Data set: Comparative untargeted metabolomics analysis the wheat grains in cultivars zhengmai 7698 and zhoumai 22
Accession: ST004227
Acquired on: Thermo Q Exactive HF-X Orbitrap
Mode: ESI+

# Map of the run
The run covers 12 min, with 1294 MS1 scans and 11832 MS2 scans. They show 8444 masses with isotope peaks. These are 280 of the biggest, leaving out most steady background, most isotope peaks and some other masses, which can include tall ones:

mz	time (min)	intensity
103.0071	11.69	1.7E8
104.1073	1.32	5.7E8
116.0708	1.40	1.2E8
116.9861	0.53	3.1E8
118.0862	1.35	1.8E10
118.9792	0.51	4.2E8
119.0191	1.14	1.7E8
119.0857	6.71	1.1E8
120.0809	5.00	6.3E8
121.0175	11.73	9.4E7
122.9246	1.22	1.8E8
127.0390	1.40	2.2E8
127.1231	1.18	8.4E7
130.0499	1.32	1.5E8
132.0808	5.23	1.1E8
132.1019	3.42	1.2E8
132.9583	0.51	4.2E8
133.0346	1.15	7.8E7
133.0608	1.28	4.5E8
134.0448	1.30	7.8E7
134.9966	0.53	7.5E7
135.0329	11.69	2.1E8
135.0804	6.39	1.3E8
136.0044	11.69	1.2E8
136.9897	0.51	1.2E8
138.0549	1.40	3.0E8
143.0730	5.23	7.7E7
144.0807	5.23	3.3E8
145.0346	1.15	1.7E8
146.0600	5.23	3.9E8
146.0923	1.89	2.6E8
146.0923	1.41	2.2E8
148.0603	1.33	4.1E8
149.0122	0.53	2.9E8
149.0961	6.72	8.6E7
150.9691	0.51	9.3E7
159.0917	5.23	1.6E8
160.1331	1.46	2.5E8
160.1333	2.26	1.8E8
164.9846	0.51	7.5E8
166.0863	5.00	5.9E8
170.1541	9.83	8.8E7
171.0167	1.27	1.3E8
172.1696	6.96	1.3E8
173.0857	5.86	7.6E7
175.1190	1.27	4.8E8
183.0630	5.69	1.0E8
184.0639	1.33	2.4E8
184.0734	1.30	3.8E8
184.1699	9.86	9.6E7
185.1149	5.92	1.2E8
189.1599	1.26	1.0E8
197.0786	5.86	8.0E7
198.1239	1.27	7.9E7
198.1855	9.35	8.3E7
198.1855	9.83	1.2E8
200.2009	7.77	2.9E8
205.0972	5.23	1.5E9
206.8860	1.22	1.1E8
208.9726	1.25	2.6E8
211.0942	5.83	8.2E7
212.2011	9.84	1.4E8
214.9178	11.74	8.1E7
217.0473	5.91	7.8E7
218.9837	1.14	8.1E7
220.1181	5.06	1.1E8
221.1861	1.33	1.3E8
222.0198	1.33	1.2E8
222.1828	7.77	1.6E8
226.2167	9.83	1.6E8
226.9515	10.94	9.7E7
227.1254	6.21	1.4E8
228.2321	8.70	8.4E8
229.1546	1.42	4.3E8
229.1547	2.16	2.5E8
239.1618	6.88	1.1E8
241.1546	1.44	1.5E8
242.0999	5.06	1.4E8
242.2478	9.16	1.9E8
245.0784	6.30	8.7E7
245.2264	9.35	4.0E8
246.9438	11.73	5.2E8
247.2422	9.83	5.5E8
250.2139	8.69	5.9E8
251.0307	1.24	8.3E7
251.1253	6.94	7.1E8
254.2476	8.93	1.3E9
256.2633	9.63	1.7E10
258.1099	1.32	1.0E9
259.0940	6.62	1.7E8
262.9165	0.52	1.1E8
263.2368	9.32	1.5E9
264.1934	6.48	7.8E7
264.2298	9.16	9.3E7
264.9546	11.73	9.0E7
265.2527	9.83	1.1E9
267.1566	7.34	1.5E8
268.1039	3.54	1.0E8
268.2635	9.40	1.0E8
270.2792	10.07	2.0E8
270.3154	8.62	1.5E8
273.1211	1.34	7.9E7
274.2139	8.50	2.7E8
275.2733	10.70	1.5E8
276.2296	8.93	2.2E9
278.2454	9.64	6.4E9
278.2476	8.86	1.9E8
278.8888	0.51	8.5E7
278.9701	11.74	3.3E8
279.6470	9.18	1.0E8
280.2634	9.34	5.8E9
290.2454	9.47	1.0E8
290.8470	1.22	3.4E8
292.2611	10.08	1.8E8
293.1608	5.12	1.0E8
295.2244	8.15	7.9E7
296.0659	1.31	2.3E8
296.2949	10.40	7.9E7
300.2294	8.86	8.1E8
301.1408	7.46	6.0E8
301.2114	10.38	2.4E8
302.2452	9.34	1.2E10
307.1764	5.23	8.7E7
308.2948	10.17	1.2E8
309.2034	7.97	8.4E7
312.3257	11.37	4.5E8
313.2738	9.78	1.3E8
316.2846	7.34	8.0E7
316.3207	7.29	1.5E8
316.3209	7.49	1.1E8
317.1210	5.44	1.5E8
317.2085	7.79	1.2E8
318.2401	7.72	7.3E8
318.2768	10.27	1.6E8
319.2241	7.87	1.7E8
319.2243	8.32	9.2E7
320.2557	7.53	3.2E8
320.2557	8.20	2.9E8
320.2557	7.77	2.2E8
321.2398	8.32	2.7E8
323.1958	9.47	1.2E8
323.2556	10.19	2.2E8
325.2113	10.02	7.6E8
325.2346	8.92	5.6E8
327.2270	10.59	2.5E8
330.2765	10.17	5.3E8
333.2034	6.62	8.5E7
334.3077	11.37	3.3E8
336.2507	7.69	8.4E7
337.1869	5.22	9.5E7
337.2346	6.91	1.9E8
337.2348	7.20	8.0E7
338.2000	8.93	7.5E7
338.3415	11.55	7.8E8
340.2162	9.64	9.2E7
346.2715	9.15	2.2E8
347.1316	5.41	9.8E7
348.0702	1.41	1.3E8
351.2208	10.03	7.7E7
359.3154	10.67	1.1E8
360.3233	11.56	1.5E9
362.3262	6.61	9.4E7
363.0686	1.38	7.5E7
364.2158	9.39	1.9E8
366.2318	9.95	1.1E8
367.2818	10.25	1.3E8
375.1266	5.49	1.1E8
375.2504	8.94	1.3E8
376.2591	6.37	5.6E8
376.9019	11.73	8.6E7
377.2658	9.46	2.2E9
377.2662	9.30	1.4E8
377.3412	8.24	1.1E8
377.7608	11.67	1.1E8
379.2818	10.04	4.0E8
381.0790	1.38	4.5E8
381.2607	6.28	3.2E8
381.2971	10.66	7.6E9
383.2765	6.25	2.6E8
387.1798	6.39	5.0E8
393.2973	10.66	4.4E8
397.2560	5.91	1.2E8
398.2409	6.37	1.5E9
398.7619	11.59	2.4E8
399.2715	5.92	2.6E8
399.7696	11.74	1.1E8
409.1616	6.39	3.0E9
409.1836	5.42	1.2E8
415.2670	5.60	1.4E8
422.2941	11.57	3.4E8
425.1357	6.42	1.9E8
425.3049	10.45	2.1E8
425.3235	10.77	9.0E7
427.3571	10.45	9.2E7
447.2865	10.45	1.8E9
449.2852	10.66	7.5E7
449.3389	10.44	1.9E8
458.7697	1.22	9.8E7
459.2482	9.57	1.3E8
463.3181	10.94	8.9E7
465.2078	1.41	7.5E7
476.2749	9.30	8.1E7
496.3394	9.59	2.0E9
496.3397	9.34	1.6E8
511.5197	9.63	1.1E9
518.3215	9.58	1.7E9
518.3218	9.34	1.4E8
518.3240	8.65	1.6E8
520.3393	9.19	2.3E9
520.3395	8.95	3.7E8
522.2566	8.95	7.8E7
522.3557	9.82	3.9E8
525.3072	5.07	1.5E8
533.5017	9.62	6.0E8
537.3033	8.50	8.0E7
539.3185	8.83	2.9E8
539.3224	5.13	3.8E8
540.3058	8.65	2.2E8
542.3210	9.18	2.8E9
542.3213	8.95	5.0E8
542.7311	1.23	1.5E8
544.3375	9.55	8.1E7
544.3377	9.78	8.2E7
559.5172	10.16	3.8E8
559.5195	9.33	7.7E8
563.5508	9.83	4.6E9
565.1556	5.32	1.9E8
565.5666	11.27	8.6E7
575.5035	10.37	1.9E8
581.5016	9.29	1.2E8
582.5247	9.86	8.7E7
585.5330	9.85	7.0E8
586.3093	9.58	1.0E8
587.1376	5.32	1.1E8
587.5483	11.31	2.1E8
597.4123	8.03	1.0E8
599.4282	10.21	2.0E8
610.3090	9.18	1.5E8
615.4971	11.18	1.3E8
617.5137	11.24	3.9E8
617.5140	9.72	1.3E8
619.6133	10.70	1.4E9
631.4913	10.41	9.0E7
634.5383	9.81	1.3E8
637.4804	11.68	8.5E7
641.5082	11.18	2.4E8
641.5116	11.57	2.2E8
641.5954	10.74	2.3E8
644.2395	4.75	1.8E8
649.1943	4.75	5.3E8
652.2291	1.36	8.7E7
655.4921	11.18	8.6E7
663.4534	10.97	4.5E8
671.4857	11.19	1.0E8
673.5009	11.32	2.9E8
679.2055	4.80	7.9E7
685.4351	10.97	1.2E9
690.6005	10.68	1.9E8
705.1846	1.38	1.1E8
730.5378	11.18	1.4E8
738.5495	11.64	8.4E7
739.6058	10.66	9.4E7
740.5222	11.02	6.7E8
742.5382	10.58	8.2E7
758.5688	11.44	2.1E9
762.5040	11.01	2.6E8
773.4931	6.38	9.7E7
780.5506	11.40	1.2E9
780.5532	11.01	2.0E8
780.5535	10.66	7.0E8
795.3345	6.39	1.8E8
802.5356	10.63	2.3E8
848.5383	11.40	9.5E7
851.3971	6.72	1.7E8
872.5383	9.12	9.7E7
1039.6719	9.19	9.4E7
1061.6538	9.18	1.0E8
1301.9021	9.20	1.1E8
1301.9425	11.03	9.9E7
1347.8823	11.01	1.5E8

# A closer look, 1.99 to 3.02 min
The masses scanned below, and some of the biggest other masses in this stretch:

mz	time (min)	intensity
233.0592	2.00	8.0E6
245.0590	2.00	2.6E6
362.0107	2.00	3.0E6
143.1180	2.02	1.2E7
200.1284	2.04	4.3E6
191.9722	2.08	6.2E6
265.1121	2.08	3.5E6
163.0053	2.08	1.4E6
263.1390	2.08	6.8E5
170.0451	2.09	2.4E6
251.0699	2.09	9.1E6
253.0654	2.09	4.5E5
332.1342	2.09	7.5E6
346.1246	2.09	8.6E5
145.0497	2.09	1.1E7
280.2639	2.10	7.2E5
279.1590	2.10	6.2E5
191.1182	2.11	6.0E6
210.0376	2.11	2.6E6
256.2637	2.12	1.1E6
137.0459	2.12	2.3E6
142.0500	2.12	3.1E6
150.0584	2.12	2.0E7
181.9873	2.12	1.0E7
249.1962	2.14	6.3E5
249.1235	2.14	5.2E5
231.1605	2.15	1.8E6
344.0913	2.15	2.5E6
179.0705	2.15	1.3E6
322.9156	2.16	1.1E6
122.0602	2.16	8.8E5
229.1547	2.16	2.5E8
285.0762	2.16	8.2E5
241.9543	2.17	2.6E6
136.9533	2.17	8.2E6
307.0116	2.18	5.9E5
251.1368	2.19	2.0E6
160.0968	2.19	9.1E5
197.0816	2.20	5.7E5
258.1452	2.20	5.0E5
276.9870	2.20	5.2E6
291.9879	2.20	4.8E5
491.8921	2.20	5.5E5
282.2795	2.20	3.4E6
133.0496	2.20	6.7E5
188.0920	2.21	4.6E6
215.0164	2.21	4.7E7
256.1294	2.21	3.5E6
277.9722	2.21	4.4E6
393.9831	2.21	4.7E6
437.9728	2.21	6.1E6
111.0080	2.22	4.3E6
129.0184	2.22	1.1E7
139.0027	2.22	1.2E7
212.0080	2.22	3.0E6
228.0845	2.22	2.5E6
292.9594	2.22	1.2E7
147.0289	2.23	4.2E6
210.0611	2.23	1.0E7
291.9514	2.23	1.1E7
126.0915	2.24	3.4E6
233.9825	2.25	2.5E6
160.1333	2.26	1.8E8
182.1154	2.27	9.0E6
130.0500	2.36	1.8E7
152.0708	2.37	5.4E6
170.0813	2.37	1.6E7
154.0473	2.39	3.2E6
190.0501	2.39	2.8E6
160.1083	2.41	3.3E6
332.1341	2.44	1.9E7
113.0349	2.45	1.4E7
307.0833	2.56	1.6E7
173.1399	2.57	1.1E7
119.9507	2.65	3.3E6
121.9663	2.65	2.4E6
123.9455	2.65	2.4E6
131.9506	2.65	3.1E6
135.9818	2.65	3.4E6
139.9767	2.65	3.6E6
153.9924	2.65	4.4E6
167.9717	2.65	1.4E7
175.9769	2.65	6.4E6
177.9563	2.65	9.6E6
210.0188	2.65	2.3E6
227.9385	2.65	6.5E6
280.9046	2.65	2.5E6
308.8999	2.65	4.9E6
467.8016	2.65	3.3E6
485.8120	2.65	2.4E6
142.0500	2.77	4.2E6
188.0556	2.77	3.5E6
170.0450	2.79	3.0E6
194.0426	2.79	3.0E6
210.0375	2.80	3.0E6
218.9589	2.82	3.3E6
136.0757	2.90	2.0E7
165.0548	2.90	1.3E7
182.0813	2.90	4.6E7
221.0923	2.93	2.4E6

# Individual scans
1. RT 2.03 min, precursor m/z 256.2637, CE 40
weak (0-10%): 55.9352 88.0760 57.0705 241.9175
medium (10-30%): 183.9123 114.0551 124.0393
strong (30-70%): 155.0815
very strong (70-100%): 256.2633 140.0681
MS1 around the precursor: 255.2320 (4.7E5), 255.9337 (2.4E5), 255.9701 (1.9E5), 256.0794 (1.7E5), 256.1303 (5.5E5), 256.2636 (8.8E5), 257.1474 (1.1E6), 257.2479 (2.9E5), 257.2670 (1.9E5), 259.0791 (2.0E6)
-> Best ion formula, uncertain: C16H34NO+. This spectrum alone may not be enough to confirm it. Much of the strong signal is not assigned to this ion. The spectrum may be mixed.

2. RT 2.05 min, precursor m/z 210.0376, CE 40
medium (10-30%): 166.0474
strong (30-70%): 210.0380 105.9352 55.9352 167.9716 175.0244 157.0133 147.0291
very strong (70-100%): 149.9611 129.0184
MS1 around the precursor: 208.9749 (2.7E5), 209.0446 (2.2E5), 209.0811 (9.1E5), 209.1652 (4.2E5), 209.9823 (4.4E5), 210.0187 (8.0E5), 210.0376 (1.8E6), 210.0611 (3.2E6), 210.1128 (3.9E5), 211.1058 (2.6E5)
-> Reads as inorganic or metal-containing ion. Confidence 0.80. The spectrum may be mixed.

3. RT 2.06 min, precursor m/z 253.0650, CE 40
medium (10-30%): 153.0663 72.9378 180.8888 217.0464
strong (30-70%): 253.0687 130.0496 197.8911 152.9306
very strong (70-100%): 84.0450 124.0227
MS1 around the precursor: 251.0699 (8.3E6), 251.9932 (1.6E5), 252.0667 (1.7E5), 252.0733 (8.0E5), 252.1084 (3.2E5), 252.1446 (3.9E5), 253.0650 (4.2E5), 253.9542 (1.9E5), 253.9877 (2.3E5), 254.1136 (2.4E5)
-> Neutral losses: C5H7NO3 to 124.0227. Low-mass fragments fit 153.0663 C7H9N2O2+, 84.0450 C4H6NO+. Possible markers: 84.0450 (glutamate or glutamine fragment). Formula: undetermined. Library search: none. The spectrum may be mixed.

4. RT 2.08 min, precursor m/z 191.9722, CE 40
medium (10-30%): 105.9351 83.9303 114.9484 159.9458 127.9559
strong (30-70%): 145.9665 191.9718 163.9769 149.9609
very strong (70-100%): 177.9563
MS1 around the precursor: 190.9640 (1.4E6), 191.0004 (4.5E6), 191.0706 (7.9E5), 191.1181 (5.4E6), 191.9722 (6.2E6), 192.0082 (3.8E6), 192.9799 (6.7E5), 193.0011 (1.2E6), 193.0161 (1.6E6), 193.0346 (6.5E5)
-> Reads as inorganic or metal-containing ion. Confidence 0.80.

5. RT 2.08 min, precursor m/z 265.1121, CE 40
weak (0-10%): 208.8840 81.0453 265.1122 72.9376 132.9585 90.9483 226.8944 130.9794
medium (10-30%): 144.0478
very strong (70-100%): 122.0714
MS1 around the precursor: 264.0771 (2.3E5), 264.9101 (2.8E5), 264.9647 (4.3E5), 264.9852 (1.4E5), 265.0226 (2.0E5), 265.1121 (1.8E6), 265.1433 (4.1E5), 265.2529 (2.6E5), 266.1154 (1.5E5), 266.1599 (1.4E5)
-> Ion formula C12H17N4OS+; adduct and structure open. This scan alone may not settle the call. Confidence 0.96. The spectrum may be mixed.
Peaks:
- 81.0453 C4H5N2+
- 122.0714 C6H8N3+
- 144.0478 C6H10NOS+
- 265.1122 C12H17N4OS+ (precursor)

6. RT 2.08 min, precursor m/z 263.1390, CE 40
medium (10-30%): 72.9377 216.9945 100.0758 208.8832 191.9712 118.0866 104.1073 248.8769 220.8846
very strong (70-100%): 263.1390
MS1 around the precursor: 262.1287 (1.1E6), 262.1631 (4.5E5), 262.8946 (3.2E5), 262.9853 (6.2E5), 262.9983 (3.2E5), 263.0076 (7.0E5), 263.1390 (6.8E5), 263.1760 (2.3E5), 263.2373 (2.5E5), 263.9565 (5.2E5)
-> Best ion formula, uncertain: C14H19N2O3+. This spectrum alone may not be enough to confirm it. The spectrum may be mixed.

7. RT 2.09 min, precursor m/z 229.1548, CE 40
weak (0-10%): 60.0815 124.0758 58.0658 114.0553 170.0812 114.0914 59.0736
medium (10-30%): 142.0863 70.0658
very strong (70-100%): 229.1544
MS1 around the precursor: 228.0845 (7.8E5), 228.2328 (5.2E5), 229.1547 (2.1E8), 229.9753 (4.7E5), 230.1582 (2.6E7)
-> Ion formula C11H21N2O3+; adduct and structure open. Confidence 0.99.
Peaks:
- 58.0658 C3H8N+
- 60.0815 C3H10N+
- 70.0658 C4H8N+
- 114.0553 C5H8NO2+
- 114.0914 C6H12NO+
- 124.0758 C7H10NO+
- 142.0863 C7H12NO2+ (loss of C4H9NO)
- 170.0812 C8H12NO3+ (loss of C3H9N)
- 229.1544 C11H21N2O3+ (precursor)

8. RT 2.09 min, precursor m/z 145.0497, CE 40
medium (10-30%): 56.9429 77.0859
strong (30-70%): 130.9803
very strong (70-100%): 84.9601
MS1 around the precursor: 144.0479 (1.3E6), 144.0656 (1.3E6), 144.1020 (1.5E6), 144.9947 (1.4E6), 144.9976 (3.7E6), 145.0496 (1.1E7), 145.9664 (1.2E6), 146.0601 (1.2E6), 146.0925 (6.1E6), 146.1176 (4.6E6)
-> Ion formula C6H9O4+; adduct and structure open. Much of the strong signal is not assigned to this ion.

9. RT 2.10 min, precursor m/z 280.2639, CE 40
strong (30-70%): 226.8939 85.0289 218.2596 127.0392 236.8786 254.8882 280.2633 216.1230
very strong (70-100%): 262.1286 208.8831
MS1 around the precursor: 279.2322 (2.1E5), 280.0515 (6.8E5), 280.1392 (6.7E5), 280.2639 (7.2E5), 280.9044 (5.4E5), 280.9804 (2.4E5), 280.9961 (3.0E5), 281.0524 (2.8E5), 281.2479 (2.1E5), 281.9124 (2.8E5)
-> Formula: undetermined. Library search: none. The spectrum may be mixed.

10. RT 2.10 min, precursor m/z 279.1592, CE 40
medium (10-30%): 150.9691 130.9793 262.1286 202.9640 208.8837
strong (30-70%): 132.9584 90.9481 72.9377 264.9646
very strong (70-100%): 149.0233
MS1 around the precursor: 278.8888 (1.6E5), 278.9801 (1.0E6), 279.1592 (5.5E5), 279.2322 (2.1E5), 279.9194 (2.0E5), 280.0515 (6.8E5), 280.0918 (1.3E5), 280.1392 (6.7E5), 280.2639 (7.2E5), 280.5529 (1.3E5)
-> Best ion formula, uncertain: C16H23O4+. Much of the strong signal is not assigned to this ion. The spectrum may be mixed.

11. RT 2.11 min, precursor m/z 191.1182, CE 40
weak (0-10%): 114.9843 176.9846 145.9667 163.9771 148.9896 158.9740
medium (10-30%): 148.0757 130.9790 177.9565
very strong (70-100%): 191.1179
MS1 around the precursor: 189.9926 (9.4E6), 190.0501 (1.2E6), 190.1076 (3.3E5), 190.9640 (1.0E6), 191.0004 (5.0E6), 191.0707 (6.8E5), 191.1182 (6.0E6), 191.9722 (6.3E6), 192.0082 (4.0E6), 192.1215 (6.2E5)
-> Reads as inorganic or metal-containing ion. Confidence 0.80. The spectrum may be mixed.

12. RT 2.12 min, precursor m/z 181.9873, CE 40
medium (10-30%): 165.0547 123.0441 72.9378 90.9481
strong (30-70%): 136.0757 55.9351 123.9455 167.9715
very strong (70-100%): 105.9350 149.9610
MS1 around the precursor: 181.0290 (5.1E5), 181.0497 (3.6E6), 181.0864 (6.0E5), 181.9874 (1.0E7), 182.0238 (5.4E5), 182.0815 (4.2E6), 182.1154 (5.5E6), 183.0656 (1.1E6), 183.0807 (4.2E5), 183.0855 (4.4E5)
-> Reads as inorganic or metal-containing ion. Confidence 0.80. The spectrum may be mixed.

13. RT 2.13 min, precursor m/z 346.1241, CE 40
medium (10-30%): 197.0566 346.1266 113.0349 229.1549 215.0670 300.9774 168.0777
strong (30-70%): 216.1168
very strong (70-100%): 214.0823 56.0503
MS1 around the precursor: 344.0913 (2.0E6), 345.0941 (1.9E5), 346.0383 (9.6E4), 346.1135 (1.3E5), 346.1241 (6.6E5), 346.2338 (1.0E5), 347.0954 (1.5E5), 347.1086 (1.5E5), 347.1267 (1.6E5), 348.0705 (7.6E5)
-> Tentatively 3-(3-amino-3-carboxypropyl)uridine, NC(CCn1c(=O)ccn(C2OC(CO)C(O)C2O)c1=O)C(=O)O (C13H19N3O8, [M+H]+). Confidence 0.68.
Candidates for C13H19N3O8 [M+H]+, with the chance of each:
- 3-(3-amino-3-carboxypropyl)uridine, NC(CCn1c(=O)ccn(C2OC(CO)C(O)C2O)c1=O)C(=O)O, p=0.68
- NCCC(C(=O)O)n1c(=O)ccn(C2OC(CO)C(O)C2O)c1=O, p=0.03
- not listed, p=0.29
Peaks:
- 56.0503 C3H6N+
- 113.0349 C4H5N2O2+
- 168.0777 C7H10N3O2+
- 197.0566 C8H9N2O4+
- 214.0823 C8H12N3O4+
- 215.0670 C8H11N2O5+
- 346.1266 C13H20N3O8+ (precursor)

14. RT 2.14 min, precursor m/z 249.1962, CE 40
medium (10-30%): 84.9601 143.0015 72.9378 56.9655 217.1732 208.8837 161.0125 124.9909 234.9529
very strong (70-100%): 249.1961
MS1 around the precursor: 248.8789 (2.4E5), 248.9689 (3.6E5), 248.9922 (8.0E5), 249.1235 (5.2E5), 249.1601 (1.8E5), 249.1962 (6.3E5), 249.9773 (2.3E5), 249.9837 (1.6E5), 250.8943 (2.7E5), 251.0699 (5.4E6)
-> Reads as inorganic or metal-containing ion. This scan alone may not settle the call. Confidence 0.78. The spectrum may be mixed.

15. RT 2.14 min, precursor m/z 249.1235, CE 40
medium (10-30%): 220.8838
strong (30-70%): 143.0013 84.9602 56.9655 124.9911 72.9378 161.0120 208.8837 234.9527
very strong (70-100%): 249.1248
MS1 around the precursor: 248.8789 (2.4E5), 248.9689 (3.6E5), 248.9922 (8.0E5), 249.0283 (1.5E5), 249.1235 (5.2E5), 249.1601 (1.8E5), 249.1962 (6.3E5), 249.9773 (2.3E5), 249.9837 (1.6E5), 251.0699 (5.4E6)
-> Formula: undetermined. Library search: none. The spectrum may be mixed.

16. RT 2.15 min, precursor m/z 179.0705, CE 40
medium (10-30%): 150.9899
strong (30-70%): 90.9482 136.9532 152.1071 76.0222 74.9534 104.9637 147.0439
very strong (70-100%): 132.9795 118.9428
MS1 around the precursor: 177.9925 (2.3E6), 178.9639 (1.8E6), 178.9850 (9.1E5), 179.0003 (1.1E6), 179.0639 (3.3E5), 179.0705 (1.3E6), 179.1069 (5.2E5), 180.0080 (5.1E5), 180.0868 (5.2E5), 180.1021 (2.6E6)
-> Neutral losses: CH4O to 147.0439. Formula: undetermined. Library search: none. The spectrum may be mixed.

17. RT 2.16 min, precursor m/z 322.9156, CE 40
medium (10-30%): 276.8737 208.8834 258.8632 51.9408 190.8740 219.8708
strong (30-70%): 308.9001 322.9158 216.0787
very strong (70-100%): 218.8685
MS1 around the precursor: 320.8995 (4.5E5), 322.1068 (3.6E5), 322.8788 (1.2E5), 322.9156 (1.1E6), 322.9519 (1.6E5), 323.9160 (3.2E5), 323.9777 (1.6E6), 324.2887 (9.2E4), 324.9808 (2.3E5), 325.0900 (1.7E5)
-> Reads as inorganic or metal-containing ion. Confidence 0.80.

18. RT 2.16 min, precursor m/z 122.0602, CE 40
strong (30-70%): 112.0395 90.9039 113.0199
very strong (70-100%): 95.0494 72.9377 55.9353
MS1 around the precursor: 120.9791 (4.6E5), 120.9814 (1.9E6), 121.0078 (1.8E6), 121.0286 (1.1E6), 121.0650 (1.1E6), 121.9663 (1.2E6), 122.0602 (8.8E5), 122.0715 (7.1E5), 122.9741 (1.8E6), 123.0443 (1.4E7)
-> Best ion formula, uncertain: C7H8NO+. Much of the strong signal is not assigned to this ion. The spectrum may be mixed.

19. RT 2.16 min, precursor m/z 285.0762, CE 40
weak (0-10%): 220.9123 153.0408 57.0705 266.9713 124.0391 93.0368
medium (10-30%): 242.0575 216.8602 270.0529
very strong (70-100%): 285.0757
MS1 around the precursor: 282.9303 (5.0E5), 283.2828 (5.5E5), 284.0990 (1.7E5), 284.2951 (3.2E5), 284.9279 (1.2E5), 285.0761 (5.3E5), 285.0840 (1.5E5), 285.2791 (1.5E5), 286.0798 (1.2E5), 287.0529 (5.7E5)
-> Tentatively Genkwanin, COc1cc(O)c2c(=O)cc(-c3ccc(O)cc3)oc2c1 or a related isomer (C16H12O5, [M+H]+).

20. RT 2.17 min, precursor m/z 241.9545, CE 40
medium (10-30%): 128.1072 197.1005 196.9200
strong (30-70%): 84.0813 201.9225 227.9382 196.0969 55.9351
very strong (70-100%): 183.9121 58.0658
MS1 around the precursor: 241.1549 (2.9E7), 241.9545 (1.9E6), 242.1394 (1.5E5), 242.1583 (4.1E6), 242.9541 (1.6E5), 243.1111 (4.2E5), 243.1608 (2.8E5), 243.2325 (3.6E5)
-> Likely iron adduct ion: FeC4H10O6S+. Confidence 0.90. The spectrum may be mixed.

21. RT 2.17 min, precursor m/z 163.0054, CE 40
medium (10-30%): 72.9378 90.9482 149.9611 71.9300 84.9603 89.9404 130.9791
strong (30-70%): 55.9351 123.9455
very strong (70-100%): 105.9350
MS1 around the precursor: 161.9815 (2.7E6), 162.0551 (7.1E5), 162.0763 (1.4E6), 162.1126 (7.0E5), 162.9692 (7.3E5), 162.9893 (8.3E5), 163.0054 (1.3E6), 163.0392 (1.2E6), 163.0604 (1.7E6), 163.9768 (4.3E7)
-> Reads as inorganic or metal-containing ion. Confidence 0.80. The spectrum may be mixed.

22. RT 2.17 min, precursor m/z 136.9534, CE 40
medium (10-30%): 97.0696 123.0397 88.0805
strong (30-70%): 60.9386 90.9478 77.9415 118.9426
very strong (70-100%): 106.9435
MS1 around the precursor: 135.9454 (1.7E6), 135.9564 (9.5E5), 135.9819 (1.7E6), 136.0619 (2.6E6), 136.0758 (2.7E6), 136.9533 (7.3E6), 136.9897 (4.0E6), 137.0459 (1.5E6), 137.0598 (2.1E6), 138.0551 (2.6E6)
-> Reads as inorganic or metal-containing ion. Confidence 0.80. The spectrum may be mixed.

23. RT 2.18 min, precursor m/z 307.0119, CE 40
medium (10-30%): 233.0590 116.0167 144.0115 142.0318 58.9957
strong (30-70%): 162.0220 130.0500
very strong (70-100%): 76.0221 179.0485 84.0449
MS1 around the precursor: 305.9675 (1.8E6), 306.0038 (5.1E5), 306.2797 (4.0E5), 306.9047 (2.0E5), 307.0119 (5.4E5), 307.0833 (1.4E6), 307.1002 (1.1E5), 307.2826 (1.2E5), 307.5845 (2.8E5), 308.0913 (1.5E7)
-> Low-mass fragments fit 84.0449 C4H6NO+. Possible markers: 84.0449 (glutamate or glutamine fragment). Formula: undetermined. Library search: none. The spectrum may be mixed.

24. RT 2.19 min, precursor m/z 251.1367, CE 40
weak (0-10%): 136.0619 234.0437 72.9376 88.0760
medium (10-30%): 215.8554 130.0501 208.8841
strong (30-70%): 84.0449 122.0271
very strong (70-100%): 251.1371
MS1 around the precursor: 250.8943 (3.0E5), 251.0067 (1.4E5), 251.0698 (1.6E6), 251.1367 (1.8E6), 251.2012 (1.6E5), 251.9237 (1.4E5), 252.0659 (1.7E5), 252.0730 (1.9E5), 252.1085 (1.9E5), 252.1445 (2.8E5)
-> Ion formula C11H20N2NaO3+; adduct and structure open. This ion alone may not settle the call. The spectrum may be mixed.

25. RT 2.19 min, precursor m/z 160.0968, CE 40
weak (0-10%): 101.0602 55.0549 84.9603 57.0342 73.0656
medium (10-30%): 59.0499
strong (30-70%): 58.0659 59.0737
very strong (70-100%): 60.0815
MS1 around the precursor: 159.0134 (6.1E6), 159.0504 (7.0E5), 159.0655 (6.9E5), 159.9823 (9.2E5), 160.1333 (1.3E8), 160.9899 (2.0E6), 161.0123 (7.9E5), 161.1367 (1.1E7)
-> Ion formula C7H14NO3+; adduct and structure open. Confidence 1.00.
Candidates, with the chance of each:
- C[N+](C)(C)C(C=O)CC(=O)O as [M]+ (in silico), p=0.06
- C[N+](C)(C)C(CC=O)C(=O)O as [M]+ (in silico), p=0.05
- C[N+](C)(C)CCC(=O)C(=O)O as [M]+ (in silico), p=0.04
- 3-Dehydrocarnitine, C[N+](C)(C)CC(=O)CC(=O)[O-] as [M+H]+, p=0.03
- not listed, p=0.82
Peaks:
- 58.0659 C3H8N+
- 59.0499 C3H7O+
- 60.0815 C3H10N+
- 101.0602 C5H9O2+ (loss of C2H5NO)

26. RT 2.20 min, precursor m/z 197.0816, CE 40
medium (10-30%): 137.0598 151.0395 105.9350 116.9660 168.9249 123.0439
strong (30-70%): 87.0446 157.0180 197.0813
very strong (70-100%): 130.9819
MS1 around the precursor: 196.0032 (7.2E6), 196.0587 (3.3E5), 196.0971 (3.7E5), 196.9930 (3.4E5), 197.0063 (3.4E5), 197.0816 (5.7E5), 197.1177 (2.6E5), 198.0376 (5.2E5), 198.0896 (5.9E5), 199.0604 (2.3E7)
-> Best ion formula, uncertain: C10H13O4+. The spectrum may be mixed.

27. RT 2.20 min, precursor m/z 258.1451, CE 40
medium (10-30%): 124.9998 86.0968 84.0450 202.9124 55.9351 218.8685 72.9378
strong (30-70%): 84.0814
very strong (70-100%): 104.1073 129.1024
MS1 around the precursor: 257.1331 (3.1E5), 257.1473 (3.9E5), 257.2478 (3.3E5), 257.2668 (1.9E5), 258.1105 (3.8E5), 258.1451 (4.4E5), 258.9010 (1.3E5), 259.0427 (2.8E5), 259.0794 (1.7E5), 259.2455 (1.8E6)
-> Best ion formula, uncertain: C11H20N3O4+. This spectrum alone may not be enough to confirm it. Confidence 0.74. The spectrum may be mixed.
Peaks:
- 84.0450 C4H6NO+
- 84.0814 C5H10N+
- 86.0968 C5H12N+
- 104.1073 C5H14NO+
- 129.1024 C6H13N2O+

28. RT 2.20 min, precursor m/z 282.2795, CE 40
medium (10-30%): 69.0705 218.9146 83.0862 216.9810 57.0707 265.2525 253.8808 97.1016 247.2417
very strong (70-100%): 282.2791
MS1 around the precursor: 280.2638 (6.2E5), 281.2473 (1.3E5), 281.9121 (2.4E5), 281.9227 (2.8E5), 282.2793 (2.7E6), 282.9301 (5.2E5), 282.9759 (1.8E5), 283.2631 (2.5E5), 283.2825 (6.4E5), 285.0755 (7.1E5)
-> Ion formula C18H36NO+; adduct and structure open. Confidence 0.99.
Peaks:
- 57.0707 C4H9+
- 69.0705 C5H9+
- 83.0862 C6H11+
- 97.1016 C7H13+
- 247.2417 C18H31+ (loss of H2O + NH3)
- 265.2525 C18H33O+ (loss of NH3)
- 282.2791 C18H36NO+ (precursor)

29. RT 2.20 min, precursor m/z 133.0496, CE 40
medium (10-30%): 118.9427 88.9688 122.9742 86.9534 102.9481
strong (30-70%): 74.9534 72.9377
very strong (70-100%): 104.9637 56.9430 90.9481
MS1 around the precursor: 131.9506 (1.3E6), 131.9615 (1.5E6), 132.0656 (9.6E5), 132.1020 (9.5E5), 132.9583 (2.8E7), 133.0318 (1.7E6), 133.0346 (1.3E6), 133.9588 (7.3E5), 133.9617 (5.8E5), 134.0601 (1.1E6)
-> Reads as inorganic or metal-containing ion. Confidence 0.80. The spectrum may be mixed.

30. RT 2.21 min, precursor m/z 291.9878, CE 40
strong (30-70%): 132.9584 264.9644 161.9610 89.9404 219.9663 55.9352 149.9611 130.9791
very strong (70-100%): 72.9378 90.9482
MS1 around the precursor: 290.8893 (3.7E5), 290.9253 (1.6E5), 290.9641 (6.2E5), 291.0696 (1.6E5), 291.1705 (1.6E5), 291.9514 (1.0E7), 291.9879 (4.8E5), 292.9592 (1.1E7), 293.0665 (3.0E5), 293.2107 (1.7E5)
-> Reads as inorganic or metal-containing ion. Confidence 0.80. The spectrum may be mixed.

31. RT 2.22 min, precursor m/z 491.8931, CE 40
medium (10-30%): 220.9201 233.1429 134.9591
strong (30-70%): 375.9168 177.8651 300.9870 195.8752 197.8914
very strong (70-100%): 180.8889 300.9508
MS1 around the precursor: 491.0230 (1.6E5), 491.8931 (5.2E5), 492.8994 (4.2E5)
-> Reads as inorganic or metal-containing ion. Confidence 0.65.

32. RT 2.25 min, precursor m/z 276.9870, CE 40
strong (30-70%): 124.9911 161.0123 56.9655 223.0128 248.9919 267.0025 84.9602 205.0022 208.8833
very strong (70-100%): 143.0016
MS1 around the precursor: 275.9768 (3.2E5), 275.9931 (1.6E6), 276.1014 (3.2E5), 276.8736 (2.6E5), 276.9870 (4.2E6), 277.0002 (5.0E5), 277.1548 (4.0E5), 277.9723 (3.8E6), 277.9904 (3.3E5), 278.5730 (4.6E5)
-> Likely calcium adduct ion: CaC7H9O9+. Confidence 0.80.

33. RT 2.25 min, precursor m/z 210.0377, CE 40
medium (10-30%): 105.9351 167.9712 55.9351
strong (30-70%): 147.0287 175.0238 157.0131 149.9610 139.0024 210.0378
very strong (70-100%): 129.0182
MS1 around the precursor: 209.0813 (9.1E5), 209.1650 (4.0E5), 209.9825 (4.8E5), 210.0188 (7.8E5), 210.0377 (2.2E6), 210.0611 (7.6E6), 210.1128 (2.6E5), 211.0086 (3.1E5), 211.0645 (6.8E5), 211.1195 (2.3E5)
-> Tentative formulas, best first: C7H9NNaO5+, score 0.34. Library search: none. The spectrum may be mixed.

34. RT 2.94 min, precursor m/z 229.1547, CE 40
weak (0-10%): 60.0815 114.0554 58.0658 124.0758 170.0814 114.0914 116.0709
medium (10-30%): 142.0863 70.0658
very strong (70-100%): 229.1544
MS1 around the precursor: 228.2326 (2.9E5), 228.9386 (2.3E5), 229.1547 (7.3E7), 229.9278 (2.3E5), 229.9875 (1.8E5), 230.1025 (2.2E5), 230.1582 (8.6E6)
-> [M]+ of C11H21N2O3, probably Tmap, CC(C(=O)N1CCCC1C(=O)[O-])[N+](C)(C)C. Confidence 0.71.
Candidates for C11H20N2O3 [M]+, with the chance of each:
- Tmap, CC(C(=O)N1CCCC1C(=O)[O-])[N+](C)(C)C, p=0.71
- not listed, p=0.29
Peaks:
- 58.0658 C3H8N+
- 60.0815 C3H10N+ protonated trimethylamine
- 70.0658 C4H8N+ pyrrolinium (proline/pyrrolidine immonium)
- 114.0554 C5H8NO2+
- 114.0914 C6H12NO+
- 124.0758 C7H10NO+
- 142.0863 C7H12NO2+ (loss of C4H9NO)
- 170.0814 C8H12NO3+ (loss of C3H9N)
- 229.1544 C11H21N2O3+ (precursor)

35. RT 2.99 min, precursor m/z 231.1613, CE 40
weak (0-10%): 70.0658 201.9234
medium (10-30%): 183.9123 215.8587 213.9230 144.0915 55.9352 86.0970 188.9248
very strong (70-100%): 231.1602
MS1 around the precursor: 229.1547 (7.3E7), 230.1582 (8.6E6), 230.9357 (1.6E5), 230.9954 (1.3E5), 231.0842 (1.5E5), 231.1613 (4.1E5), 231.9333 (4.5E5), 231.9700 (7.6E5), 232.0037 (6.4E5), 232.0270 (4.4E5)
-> Best ion formula, uncertain: C11H21N2O3+. What was isolated is the M+2 isotope of that ion. The spectrum may be mixed.

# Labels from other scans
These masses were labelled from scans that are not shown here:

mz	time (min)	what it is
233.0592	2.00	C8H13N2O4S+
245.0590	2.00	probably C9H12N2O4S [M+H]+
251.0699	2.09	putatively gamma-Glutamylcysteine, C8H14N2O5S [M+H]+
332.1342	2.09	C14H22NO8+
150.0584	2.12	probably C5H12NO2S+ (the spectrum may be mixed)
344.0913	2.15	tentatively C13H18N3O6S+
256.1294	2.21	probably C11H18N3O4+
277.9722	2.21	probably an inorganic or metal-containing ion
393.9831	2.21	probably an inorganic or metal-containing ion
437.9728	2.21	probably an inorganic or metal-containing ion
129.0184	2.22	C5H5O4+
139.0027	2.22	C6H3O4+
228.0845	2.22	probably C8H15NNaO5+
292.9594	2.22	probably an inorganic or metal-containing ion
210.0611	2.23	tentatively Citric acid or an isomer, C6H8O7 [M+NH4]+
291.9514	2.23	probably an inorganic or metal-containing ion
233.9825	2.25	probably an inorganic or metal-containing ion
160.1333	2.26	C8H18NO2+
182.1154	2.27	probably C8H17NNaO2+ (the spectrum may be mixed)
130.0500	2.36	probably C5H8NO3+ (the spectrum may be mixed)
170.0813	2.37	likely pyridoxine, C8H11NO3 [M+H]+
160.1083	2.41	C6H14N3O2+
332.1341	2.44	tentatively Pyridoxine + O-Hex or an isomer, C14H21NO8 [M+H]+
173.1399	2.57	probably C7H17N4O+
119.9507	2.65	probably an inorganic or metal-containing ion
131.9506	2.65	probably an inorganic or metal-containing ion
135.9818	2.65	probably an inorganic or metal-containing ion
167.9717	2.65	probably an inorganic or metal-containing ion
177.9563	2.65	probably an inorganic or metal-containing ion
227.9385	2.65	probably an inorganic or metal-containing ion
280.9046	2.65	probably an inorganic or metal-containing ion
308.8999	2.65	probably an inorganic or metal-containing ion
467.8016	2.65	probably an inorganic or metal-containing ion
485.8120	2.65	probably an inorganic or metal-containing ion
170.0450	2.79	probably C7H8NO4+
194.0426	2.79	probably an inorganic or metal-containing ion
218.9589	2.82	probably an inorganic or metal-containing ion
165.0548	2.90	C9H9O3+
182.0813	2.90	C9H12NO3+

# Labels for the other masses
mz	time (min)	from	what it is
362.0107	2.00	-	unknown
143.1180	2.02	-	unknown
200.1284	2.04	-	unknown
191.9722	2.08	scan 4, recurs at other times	probably an inorganic or metal-containing ion (perhaps background, or a peak's tail)
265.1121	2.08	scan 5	probably C12H17N4OS+ (the spectrum may be mixed)
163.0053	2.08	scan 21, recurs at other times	probably an inorganic or metal-containing ion (perhaps background, or a peak's tail)
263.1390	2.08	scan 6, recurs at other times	tentatively C14H19N2O3+ (the spectrum may be mixed) (perhaps background, or a peak's tail)
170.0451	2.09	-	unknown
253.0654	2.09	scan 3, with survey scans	probably an isotope peak of 251.0699
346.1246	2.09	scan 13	tentatively 3-(3-amino-3-carboxypropyl)uridine, C13H19N3O8 [M+H]+
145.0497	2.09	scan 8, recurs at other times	probably C6H9O4+ (the spectrum may be mixed) (perhaps background, or a peak's tail)
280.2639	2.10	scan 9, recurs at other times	unknown (perhaps background, or a peak's tail)
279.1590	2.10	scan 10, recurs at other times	tentatively C16H23O4+ (the spectrum may be mixed) (perhaps background, or a peak's tail)
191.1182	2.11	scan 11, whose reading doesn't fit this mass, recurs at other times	unknown (perhaps background, or a peak's tail)
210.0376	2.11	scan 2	probably an inorganic or metal-containing ion
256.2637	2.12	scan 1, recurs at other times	tentatively C16H34NO+ (the spectrum may be mixed) (perhaps background, or a peak's tail)
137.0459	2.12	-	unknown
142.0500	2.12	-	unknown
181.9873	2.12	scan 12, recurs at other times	probably an inorganic or metal-containing ion (perhaps background, or a peak's tail)
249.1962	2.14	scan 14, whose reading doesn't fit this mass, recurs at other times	unknown (perhaps background, or a peak's tail)
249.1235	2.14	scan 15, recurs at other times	unknown (perhaps background, or a peak's tail)
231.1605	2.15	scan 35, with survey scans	probably an isotope peak of 229.1547
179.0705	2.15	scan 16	unknown
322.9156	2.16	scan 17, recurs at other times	probably an inorganic or metal-containing ion (perhaps background, or a peak's tail)
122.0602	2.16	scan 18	tentatively C7H8NO+ (the spectrum may be mixed)
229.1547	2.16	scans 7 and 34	likely Tmap, C11H21N2O3 [M]+
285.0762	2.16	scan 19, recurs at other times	tentatively Genkwanin or an isomer, C16H12O5 [M+H]+ (perhaps background, or a peak's tail)
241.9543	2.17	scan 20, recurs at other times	probably an iron adduct ion (perhaps background, or a peak's tail)
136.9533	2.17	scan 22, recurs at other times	probably an inorganic or metal-containing ion (perhaps background, or a peak's tail)
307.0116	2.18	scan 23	unknown
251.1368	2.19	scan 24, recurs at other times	probably C11H20N2NaO3+ (the spectrum may be mixed) (perhaps background, or a peak's tail)
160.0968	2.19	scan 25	C7H14NO3+
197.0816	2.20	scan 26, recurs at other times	tentatively C10H13O4+ (the spectrum may be mixed) (perhaps background, or a peak's tail)
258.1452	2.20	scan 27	tentatively C11H20N3O4+ (the spectrum may be mixed)
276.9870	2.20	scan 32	probably a calcium adduct ion
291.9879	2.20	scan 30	probably an inorganic or metal-containing ion
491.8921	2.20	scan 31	probably an inorganic or metal-containing ion
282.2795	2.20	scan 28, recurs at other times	C18H36NO+ (perhaps background, or a peak's tail)
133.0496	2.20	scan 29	probably an inorganic or metal-containing ion
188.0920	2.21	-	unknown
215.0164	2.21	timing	probably [M+Na]+ of the molecule that gives 210.0611 (tentatively Citric acid or an isomer)
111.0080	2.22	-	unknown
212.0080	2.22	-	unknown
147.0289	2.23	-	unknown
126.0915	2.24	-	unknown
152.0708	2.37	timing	probably [M+H-H2O]+ of the molecule that gives 170.0813 (likely pyridoxine)
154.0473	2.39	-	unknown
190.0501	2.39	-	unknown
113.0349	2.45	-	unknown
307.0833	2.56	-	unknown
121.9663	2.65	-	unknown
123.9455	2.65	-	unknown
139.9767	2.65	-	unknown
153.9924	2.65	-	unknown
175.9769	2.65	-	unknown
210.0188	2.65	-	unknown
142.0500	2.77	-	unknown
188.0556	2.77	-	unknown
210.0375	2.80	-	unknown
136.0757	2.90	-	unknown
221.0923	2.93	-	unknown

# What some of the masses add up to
- At 2.23 min, 2 masses probably come from one molecule, tentatively Citric acid or an isomer (C6H8O7): 210.0611 [M+NH4]+ and 215.0164 [M+Na]+.
- At 2.37 min, 2 masses probably come from one molecule, likely pyridoxine (C8H11NO3): 170.0813 [M+H]+ and 152.0708 [M+H-H2O]+.